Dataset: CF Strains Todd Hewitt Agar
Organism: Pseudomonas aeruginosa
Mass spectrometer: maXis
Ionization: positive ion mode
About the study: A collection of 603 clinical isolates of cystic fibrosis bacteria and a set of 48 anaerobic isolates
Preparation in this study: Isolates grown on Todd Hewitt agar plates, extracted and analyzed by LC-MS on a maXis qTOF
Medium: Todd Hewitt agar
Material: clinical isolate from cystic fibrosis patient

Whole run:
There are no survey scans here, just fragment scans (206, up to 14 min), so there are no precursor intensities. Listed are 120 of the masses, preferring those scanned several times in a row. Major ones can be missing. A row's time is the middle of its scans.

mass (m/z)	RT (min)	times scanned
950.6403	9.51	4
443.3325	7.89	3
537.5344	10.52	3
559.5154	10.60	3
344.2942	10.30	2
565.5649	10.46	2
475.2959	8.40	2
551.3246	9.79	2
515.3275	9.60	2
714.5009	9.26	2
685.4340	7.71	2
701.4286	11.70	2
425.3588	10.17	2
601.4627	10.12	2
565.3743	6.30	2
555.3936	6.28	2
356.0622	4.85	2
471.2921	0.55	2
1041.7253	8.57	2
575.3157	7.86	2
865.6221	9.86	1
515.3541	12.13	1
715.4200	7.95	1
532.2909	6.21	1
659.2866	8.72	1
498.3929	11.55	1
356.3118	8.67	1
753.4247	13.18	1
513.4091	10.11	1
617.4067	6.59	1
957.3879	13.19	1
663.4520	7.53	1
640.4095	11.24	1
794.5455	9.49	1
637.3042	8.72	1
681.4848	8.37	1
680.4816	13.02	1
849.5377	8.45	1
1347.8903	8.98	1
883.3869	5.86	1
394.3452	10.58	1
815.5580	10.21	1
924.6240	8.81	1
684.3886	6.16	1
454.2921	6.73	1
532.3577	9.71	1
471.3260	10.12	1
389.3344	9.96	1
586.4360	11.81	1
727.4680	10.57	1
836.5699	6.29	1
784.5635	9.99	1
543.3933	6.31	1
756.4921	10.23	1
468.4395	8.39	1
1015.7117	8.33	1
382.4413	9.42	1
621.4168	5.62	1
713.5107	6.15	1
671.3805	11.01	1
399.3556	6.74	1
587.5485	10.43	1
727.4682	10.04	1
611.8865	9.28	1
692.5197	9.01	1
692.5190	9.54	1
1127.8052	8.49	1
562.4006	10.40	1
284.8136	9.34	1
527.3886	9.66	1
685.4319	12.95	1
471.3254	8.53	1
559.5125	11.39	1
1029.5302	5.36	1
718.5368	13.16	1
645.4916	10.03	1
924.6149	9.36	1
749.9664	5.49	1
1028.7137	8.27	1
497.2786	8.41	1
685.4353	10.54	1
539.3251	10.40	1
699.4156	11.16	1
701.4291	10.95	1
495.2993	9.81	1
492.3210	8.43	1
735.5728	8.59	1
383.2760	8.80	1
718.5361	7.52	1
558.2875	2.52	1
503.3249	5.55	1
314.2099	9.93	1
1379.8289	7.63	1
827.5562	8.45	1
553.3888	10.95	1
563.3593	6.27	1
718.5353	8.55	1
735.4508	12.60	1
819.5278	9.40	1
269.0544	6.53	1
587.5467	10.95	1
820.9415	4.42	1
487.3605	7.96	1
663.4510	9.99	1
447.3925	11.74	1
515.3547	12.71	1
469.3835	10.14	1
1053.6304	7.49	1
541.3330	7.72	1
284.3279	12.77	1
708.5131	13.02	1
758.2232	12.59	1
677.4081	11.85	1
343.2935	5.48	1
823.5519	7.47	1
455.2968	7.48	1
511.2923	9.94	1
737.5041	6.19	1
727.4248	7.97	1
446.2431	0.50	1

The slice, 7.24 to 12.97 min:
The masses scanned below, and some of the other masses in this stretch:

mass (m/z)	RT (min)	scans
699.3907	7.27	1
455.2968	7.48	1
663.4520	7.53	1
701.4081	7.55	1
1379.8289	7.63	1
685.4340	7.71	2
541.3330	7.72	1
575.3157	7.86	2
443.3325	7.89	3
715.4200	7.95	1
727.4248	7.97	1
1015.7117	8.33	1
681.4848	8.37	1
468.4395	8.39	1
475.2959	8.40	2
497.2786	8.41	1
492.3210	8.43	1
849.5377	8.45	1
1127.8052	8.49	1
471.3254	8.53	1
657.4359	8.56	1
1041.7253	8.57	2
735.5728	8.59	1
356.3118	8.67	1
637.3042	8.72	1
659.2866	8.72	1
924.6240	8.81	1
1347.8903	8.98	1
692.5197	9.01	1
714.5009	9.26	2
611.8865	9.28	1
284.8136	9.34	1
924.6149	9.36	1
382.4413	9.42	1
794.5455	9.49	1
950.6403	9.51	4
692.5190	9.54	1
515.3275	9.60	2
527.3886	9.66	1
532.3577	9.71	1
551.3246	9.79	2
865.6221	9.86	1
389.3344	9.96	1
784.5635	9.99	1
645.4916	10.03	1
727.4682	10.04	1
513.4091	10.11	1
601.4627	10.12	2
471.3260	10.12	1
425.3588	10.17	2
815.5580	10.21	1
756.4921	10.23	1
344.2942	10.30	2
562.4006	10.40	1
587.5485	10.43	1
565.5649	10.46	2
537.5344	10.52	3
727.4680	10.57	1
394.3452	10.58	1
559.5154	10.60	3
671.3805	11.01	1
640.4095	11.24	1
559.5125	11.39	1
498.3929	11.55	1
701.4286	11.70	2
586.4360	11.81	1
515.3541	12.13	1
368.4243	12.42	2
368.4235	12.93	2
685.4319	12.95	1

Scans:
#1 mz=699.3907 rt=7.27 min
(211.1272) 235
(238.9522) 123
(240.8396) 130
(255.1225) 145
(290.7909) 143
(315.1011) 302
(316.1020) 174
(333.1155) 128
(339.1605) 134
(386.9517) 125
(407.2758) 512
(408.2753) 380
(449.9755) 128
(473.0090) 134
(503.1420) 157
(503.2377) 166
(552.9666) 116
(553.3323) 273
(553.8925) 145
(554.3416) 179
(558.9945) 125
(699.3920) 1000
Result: The ion is C34H60NaO13+. A better scan would help confirm this.

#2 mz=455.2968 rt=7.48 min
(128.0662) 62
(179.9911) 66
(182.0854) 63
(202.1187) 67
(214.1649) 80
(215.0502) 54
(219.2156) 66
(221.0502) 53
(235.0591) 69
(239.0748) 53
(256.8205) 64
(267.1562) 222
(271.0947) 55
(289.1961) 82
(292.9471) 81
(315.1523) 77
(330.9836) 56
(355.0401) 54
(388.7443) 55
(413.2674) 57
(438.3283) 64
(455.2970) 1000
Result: Best ion formula, uncertain: C23H44NaO7+. A better scan would help confirm this.

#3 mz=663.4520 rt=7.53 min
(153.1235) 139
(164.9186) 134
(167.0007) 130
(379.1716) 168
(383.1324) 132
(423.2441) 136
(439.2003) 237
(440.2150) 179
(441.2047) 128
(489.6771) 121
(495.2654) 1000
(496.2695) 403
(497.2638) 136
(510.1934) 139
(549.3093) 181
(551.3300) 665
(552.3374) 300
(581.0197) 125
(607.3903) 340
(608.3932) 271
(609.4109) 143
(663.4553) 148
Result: [M+H]+ of C42H63O4P; a weak lead is Tris(2,4-di-tert-butylphenyl)phosphate, CC(C)(C)c1ccc(OP(=O)(Oc2ccc(C(C)(C)C)cc2C(C)(C)C)Oc2ccc(C(C)(C)C)cc2C(C)(C)C)c(C(C)(C)C)c1 or something close to it. Likely class: Organic phosphoric acids and derivatives.
Ranked candidates for C42H63O4P [M+H]+: Tris(2,4-di-tert-butylphenyl)phosphate, CC(C)(C)c1ccc(OP(=O)(Oc2ccc(C(C)(C)C)cc2C(C)(C)C)Oc2ccc(C(C)(C)C)cc2C(C)(C)C)c(C(C)(C)C)c1: 0.43 | tris(2,6-ditert-butylphenyl) phosphate, CC(C)(C)c1cccc(C(C)(C)C)c1OP(=O)(Oc1c(C(C)(C)C)cccc1C(C)(C)C)Oc1c(C(C)(C)C)cccc1C(C)(C)C: 0.05 | other: 0.52
Fragment ions: 663.4553: C42H64O4P+ (precursor) | 607.3903: C38H56O4P+ loss of C4H8 | 551.3300: C34H48O4P+ | 549.3093: C34H46O4P+ | 495.2654: C30H40O4P+ | 439.2003: C26H32O4P+

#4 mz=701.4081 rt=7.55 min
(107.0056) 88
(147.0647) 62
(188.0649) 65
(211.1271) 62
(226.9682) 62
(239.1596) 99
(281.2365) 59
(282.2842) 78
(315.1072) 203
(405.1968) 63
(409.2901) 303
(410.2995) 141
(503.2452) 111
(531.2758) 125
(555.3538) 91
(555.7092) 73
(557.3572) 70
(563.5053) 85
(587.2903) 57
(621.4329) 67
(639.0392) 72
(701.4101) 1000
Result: Elutes with scan 3, and together they fit one molecule, C42H63O4P, as [M+H]+ there and [M+K]+ here. The ion is then C42H63KO4P+.

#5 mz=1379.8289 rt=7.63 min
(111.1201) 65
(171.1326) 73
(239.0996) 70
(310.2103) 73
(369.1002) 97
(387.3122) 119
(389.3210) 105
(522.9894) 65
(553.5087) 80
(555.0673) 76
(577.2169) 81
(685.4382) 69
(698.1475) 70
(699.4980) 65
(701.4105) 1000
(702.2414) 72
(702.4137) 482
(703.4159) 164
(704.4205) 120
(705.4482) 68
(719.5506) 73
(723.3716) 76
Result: Best ion formula, uncertain: C68H124NaO26+. This ion alone may not settle the call. Much of the strong signal is not assigned to this ion.

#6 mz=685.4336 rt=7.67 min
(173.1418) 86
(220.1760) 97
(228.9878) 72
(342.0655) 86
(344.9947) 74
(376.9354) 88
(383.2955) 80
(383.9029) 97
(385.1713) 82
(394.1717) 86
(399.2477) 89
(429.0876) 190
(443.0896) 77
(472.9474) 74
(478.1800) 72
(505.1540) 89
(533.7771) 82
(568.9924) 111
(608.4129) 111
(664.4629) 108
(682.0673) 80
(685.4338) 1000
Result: The ion is C42H63NaO4P+. This ion alone may not settle the call.

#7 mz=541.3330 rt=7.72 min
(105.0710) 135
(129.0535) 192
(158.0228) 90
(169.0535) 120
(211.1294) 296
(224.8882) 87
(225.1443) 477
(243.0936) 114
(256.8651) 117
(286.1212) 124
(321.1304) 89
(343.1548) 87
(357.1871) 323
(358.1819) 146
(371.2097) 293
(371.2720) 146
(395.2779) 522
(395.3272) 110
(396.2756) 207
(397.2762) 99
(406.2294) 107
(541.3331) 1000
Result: Best ion formula, uncertain: C27H50NaO9+. A better scan would help confirm this.

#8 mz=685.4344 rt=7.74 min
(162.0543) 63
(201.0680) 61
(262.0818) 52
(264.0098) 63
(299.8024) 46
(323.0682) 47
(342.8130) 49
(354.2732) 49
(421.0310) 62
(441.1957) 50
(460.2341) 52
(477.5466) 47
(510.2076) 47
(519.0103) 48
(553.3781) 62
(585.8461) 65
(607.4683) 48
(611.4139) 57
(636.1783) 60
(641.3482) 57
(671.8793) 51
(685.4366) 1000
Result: Best ion formula, uncertain: C42H63NaO4P+. This ion alone may not settle the call.

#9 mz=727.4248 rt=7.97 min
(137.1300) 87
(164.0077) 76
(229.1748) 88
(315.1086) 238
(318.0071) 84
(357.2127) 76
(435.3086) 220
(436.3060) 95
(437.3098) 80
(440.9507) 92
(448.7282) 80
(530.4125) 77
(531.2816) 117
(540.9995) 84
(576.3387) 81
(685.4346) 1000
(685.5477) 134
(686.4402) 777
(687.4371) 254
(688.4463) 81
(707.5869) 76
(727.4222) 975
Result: Best ion formula, uncertain: C36H64NaO13+. A better scan would help confirm this. Much of the strong signal is not assigned to this ion.

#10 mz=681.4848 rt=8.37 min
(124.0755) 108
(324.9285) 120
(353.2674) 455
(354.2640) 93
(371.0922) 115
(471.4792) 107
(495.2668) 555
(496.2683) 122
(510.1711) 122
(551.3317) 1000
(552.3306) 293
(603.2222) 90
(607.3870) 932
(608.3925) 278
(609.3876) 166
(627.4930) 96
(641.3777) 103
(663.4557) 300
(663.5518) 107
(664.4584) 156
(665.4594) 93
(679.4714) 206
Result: Best ion formula, uncertain: C42H67NO4P+. The selected precursor is its M+1 isotope peak.

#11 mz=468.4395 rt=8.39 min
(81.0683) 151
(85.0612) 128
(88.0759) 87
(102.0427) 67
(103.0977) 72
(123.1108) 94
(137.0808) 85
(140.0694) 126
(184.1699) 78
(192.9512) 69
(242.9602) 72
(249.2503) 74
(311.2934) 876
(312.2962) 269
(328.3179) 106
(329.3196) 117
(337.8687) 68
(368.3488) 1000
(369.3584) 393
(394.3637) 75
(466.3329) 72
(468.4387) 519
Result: Best ion formula, uncertain: C29H58NO3+.
Ranked candidates for C29H57NO3 [M+H]+: CCCCCCCCCCCCCCCCCC(=O)OCCN1C(C)(C)CC(O)CC1(C)C: 0.10 | other: 0.90
Fragment ions: 468.4387: C29H58NO3+ (precursor) | 394.3637: C25H48NO2+ loss of C4H10O | 368.3488: C23H46NO2+ | 328.3179: C20H42NO2+ | 311.2934: C20H39O2+ | 184.1699: C11H22NO+ | 140.0694: C7H10NO2+ | 88.0759: C4H10NO+ | 81.0683: C6H9+

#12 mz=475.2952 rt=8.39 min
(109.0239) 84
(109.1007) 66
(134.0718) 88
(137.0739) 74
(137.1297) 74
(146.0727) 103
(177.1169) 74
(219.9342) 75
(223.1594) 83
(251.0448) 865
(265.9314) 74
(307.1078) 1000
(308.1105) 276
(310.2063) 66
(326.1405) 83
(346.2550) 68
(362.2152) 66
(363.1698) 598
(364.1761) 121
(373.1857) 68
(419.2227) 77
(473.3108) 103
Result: C28H44O4P+; most likely C28H43O4P as [M+H]+. No structure assigned. A better scan would help confirm this.
Ranked candidates for C28H43O4P [M+H]+: CC(C)(C)CC(C)(C)c1ccc(OP(=O)(O)Oc2ccc(C(C)(C)CC(C)(C)C)cc2)cc1: 0.24 | bis(4-tert-butylphenyl) 2-ethylhexyl phosphate, CCCCC(CC)COP(=O)(Oc1ccc(C(C)(C)C)cc1)Oc1ccc(C(C)(C)C)cc1: 0.19 | bis(2,4-ditert-butylphenyl) hydrogen phosphate, CC(C)(C)c1ccc(OP(=O)(O)Oc2ccc(C(C)(C)C)cc2C(C)(C)C)c(C(C)(C)C)c1: 0.03 | bis(4-octylphenyl) hydrogen phosphate, CCCCCCCCc1ccc(OP(=O)(O)Oc2ccc(CCCCCCCC)cc2)cc1: 0.03 | other: 0.51
Fragment ions: 363.1698: C20H28O4P+ | 307.1078: C16H20O4P+ | 251.0448: C12H12O4P+ | 109.1007: C8H13+

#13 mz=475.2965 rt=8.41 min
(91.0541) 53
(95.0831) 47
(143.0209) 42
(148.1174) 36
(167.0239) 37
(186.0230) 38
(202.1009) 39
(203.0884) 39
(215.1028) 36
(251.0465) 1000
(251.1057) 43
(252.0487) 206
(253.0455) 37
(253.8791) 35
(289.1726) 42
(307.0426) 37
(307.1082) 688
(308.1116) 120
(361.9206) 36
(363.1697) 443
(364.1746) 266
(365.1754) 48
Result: C28H44O4P+; most likely C28H43O4P as [M+H]+. No structure assigned. Likely class: Organic phosphoric acids and derivatives.
Fragment ions: 363.1697: C20H28O4P+ | 307.1082: C16H20O4P+ | 91.0541: C7H7+

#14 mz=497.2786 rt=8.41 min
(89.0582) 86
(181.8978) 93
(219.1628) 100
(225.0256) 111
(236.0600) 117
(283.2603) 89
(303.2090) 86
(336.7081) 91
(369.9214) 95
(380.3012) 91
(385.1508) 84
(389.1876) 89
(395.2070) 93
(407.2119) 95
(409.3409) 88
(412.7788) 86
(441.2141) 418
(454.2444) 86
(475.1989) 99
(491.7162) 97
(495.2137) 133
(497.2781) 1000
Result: Comes out with scan 12, and the two masses fit one molecule, C28H43O4P, as [M+H]+ there and [M+Na]+ here. That would make the ion C28H43NaO4P+.

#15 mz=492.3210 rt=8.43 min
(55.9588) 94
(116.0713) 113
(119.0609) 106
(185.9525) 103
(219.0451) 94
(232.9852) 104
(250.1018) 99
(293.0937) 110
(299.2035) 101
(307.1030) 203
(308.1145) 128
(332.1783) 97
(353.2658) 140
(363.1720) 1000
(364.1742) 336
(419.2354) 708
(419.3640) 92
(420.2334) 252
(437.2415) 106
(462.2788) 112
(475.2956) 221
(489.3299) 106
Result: Comes out with scan 12, and together they fit one molecule, C28H43O4P, as [M+H]+ there and [M+NH4]+ here. That would make the ion C28H47NO4P+.
Fragment ions: 475.2956: C28H44O4P+ loss of NH3 | 462.2788: C26H41NO4P+ loss of C2H6 | 419.2354: C24H36O4P+ loss of C4H11N | 363.1720: C20H28O4P+ | 293.0937: C15H18O4P+

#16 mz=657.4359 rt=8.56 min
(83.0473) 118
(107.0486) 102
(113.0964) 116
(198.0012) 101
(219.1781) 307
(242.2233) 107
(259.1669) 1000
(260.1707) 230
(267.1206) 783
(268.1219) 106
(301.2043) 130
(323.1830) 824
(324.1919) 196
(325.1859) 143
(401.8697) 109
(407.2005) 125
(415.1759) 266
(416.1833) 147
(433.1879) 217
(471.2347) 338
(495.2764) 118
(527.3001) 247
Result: C39H61O8+; most likely C39H60O8 as [M+H]+. No structure assigned.
Ranked candidates for C39H60O8 [M+H]+: CC(C)(C)c1cc(CCC(=O)OCC(CO)(CO)COC(=O)CCc2cc(C(C)(C)C)c(O)c(C(C)(C)C)c2)cc(C(C)(C)C)c1O: 0.45 | CC(C)(C)c1cc(CCC(=O)OCC(C)(COC(=O)CCc2cc(C(C)(C)C)c(O)c(C(C)(C)C)c2)C(O)O)cc(C(C)(C)C)c1O: 0.06 | CC(C)(C)c1cc(CCC(=O)OCOCCCOCOC(=O)CCc2cc(C(C)(C)C)c(O)c(C(C)(C)C)c2)cc(C(C)(C)C)c1O: 0.04 | other: 0.45
Fragment ions: 527.3001: C31H43O7+ | 471.2347: C27H35O7+ | 433.1879: C23H29O8+ | 415.1759: C23H27O7+ | 323.1830: C18H27O5+ | 267.1206: C14H19O5+ | 259.1669: C17H23O2+ | 113.0964: C7H13O+ | 107.0486: C7H7O+

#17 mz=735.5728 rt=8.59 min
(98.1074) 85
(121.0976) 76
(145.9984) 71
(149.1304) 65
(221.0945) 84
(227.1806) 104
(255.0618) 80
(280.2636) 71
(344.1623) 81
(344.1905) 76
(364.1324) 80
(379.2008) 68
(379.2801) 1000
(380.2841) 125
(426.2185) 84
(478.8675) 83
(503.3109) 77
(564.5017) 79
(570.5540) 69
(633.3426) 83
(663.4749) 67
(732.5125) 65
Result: Best ion formula, uncertain: C42H80NaO8+. A better scan would help confirm this.
Fragment ions: 663.4749: C37H68NaO8+ loss of C5H12 | 227.1806: C17H23+

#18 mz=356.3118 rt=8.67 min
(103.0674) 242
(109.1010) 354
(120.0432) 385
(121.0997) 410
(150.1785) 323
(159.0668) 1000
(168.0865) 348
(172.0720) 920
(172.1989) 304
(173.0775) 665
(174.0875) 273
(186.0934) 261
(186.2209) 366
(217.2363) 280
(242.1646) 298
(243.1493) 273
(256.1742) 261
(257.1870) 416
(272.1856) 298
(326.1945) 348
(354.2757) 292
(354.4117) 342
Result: By mass alone: 109.1010 C8H13+. Formula: undetermined. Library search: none.

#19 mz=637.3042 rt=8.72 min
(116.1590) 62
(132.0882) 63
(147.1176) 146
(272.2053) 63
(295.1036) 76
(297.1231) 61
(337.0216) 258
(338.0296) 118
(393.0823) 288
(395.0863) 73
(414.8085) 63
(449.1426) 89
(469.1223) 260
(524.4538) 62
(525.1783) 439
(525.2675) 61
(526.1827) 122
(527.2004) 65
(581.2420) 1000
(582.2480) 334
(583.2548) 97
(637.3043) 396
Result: Best ion formula, uncertain: C23H46N6NaO13+. A better scan would help confirm this.
Fragment ions: 637.3043: C23H46N6NaO13+ (precursor) | 525.1783: C15H30N6NaO13+ | 147.1176: C11H15+

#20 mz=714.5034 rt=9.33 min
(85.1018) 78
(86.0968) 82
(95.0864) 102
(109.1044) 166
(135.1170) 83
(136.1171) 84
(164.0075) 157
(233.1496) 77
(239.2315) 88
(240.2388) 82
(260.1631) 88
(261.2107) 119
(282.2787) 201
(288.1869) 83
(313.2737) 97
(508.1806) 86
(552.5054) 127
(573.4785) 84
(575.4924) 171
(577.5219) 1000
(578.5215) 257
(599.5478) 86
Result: Best ion formula, uncertain: C37H74NNaO8P+. Likely class: Glycerophospholipids.
Fragment ions: 313.2737: C19H37O3+ | 282.2787: C18H36NO+ | 233.1496: C13H22NaO2+ | 164.0075: C2H8NNaO4P+ | 135.1170: C10H15+ | 95.0864: C7H11+ | 86.0968: C5H12N+ | 85.1018: C6H13+

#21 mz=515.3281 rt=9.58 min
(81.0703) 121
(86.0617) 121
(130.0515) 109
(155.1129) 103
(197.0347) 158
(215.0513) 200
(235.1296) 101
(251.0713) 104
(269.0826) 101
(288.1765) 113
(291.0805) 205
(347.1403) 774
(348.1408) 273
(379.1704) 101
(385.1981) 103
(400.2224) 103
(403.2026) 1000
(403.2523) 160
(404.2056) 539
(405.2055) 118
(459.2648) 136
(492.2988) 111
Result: Best ion formula, uncertain: C31H48O4P+.

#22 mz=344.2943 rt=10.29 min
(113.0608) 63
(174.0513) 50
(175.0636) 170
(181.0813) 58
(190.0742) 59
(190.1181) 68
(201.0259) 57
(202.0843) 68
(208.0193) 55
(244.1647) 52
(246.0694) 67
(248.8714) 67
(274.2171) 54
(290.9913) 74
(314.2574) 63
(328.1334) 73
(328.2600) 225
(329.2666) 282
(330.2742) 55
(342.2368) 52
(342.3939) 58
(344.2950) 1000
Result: Best ion formula, uncertain: C23H38NO+. A better scan would help confirm this.

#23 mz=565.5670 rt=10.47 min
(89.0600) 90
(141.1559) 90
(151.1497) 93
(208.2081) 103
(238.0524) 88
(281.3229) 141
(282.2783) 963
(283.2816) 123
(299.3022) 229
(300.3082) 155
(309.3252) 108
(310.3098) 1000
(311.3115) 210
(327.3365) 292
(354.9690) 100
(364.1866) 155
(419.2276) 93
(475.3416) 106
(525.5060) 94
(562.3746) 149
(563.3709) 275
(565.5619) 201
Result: Best ion formula, uncertain: C36H73N2O2+.
Ranked candidates for C36H72N2O2 [M+H]+: N-[2-(hexadecanoylamino)ethyl]octadecanamide, CCCCCCCCCCCCCCCCCC(=O)NCCNC(=O)CCCCCCCCCCCCCCC: 0.29 | N-[4-(hexadecanoylamino)butyl]hexadecanamide, CCCCCCCCCCCCCCCC(=O)NCCCCNC(=O)CCCCCCCCCCCCCCC: 0.10 | other: 0.61
Fragment ions: 565.5619: C36H73N2O2+ (precursor) | 327.3365: C20H43N2O+ | 310.3098: C20H40NO+ | 309.3252: C20H41N2+ | 299.3022: C18H39N2O+ | 282.2783: C18H36NO+

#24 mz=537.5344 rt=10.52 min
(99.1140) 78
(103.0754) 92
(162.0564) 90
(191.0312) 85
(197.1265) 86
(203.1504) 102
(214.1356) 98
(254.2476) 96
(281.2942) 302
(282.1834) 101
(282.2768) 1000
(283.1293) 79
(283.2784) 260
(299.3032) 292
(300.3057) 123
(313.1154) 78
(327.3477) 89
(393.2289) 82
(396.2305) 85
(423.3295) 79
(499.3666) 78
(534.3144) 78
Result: Best ion formula, uncertain: C34H69N2O2+.
Ranked candidates for C34H68N2O2 [M+H]+: N-[2-(hexadecanoylamino)ethyl]hexadecanamide, CCCCCCCCCCCCCCCC(=O)NCCNC(=O)CCCCCCCCCCCCCCC: 0.38 | other: 0.62
Fragment ions: 299.3032: C18H39N2O+ | 282.2768: C18H36NO+ | 281.2942: C18H37N2+ | 254.2476: C16H32NO+ | 103.0754: C5H11O2+

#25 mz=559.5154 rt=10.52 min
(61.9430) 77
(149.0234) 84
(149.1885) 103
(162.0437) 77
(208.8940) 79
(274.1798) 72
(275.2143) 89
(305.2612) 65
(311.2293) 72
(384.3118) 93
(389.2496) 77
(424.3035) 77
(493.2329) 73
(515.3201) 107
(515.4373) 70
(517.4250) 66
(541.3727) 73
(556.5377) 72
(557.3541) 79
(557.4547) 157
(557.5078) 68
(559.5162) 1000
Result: Best ion formula, uncertain: C34H68N2NaO2+. This ion alone may not settle the call.

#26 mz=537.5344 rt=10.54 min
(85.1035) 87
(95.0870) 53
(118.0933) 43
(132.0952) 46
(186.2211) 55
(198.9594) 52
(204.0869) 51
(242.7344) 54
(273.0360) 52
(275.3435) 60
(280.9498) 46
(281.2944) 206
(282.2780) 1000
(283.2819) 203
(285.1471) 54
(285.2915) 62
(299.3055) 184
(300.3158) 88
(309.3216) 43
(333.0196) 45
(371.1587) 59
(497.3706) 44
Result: Best ion formula, uncertain: C34H69N2O2+.
Ranked candidates for C34H68N2O2 [M+H]+: N-[2-(hexadecanoylamino)ethyl]hexadecanamide, CCCCCCCCCCCCCCCC(=O)NCCNC(=O)CCCCCCCCCCCCCCC: 0.20 | 2-hexyl-N-[2-(2-hexyldecanoylamino)ethyl]decanamide, CCCCCCCCC(CCCCCC)C(=O)NCCNC(=O)C(CCCCCC)CCCCCCCC: 0.04 | other: 0.76
Fragment ions: 299.3055: C18H39N2O+ | 285.2915: C17H37N2O+ | 282.2780: C18H36NO+ | 281.2944: C18H37N2+ | 186.2211: C12H28N+

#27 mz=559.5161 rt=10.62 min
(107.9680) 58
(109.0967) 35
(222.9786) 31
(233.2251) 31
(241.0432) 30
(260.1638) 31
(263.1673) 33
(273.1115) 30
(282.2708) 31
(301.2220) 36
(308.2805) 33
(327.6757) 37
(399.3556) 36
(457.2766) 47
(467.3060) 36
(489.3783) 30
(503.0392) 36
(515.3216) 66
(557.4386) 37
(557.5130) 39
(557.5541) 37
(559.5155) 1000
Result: Best ion formula, uncertain: C34H68N2NaO2+. This ion alone may not settle the call.

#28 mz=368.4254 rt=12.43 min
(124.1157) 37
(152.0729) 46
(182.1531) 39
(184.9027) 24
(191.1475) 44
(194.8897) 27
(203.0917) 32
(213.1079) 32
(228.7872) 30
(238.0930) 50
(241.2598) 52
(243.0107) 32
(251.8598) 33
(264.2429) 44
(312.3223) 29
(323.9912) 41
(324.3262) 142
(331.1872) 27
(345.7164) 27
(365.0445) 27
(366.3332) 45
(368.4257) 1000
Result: Best ion formula, uncertain: C25H54N+.

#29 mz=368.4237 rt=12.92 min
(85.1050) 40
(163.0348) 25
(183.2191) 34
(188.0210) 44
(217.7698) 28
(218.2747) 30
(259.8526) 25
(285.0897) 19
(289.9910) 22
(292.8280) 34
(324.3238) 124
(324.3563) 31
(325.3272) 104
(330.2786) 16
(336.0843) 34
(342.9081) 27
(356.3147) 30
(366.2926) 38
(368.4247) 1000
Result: Best ion formula, uncertain: C25H54N+. A better scan would help confirm this.

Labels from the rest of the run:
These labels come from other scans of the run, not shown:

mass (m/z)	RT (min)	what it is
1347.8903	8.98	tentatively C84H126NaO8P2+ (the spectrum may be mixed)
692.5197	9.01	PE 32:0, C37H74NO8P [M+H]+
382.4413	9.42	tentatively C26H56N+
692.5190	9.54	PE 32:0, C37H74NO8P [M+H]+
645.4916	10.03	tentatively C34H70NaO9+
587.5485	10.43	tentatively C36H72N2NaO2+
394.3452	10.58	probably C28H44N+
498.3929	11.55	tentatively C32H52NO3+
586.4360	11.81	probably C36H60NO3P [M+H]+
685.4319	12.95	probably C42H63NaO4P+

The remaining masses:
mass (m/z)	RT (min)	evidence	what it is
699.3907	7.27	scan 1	probably C34H60NaO13+
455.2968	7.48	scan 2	tentatively C23H44NaO7+
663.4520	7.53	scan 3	tentatively Tris(2,4-di-tert-butylphenyl)phosphate or an isomer, C42H63O4P [M+H]+, usually a lab contaminant
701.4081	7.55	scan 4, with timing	probably [M+K]+ of the molecule that gives 663.4520 (tentatively Tris(2,4-di-tert-butylphenyl)phosphate or an isomer), usually a lab contaminant
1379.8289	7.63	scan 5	tentatively C68H124NaO26+ (the spectrum may be mixed)
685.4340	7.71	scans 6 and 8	probably C42H63NaO4P+
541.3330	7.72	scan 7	tentatively C27H50NaO9+
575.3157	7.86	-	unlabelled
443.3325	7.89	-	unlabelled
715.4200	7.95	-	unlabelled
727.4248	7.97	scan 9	tentatively C36H64NaO13+ (the spectrum may be mixed)
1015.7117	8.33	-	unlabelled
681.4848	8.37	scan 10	perhaps an isotope peak of C42H67NO4P+
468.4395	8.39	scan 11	tentatively C29H58NO3+
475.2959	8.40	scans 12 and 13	probably C28H43O4P [M+H]+
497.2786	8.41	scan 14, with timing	probably [M+Na]+ of the molecule that gives 475.2959 (C28H43O4P)
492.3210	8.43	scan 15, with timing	probably [M+NH4]+ of the molecule that gives 475.2959 (C28H43O4P)
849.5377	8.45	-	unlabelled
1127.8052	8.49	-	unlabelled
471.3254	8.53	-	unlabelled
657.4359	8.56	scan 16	probably C39H60O8 [M+H]+
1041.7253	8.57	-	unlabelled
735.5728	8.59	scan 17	tentatively C42H80NaO8+
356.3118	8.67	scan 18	unlabelled
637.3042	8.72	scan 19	tentatively C23H46N6NaO13+
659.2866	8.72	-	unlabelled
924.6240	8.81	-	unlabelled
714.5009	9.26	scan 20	tentatively C37H74NNaO8P+
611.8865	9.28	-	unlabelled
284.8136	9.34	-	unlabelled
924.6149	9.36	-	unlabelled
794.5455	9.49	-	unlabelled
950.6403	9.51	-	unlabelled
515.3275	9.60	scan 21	tentatively C31H48O4P+
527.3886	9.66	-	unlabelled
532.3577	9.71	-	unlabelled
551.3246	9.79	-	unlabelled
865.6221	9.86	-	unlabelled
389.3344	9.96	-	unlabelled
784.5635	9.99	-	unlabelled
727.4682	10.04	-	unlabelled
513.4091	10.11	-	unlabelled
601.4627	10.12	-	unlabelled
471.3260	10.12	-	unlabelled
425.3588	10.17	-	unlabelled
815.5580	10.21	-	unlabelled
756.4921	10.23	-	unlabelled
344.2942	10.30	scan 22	tentatively C23H38NO+
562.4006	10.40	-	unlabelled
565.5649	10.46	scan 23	tentatively C36H73N2O2+
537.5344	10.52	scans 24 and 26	tentatively C34H69N2O2+
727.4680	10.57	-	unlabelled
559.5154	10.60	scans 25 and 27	tentatively C34H68N2NaO2+
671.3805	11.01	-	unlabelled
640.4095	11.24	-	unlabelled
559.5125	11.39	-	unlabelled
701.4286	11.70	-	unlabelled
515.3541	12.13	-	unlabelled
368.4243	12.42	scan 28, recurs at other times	tentatively C25H54N+ (perhaps background, or a peak's tail)
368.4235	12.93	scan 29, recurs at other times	tentatively C25H54N+ (perhaps background, or a peak's tail)

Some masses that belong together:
- At 7.53 min, 2 masses probably come from one molecule, tentatively Tris(2,4-di-tert-butylphenyl)phosphate or an isomer (C42H63O4P), usually a lab contaminant: 663.4520 [M+H]+ and 701.4081 [M+K]+.
- At 8.40 min, 3 masses probably come from one molecule, C28H43O4P: 475.2959 [M+H]+, 497.2786 [M+Na]+ and 492.3210 [M+NH4]+.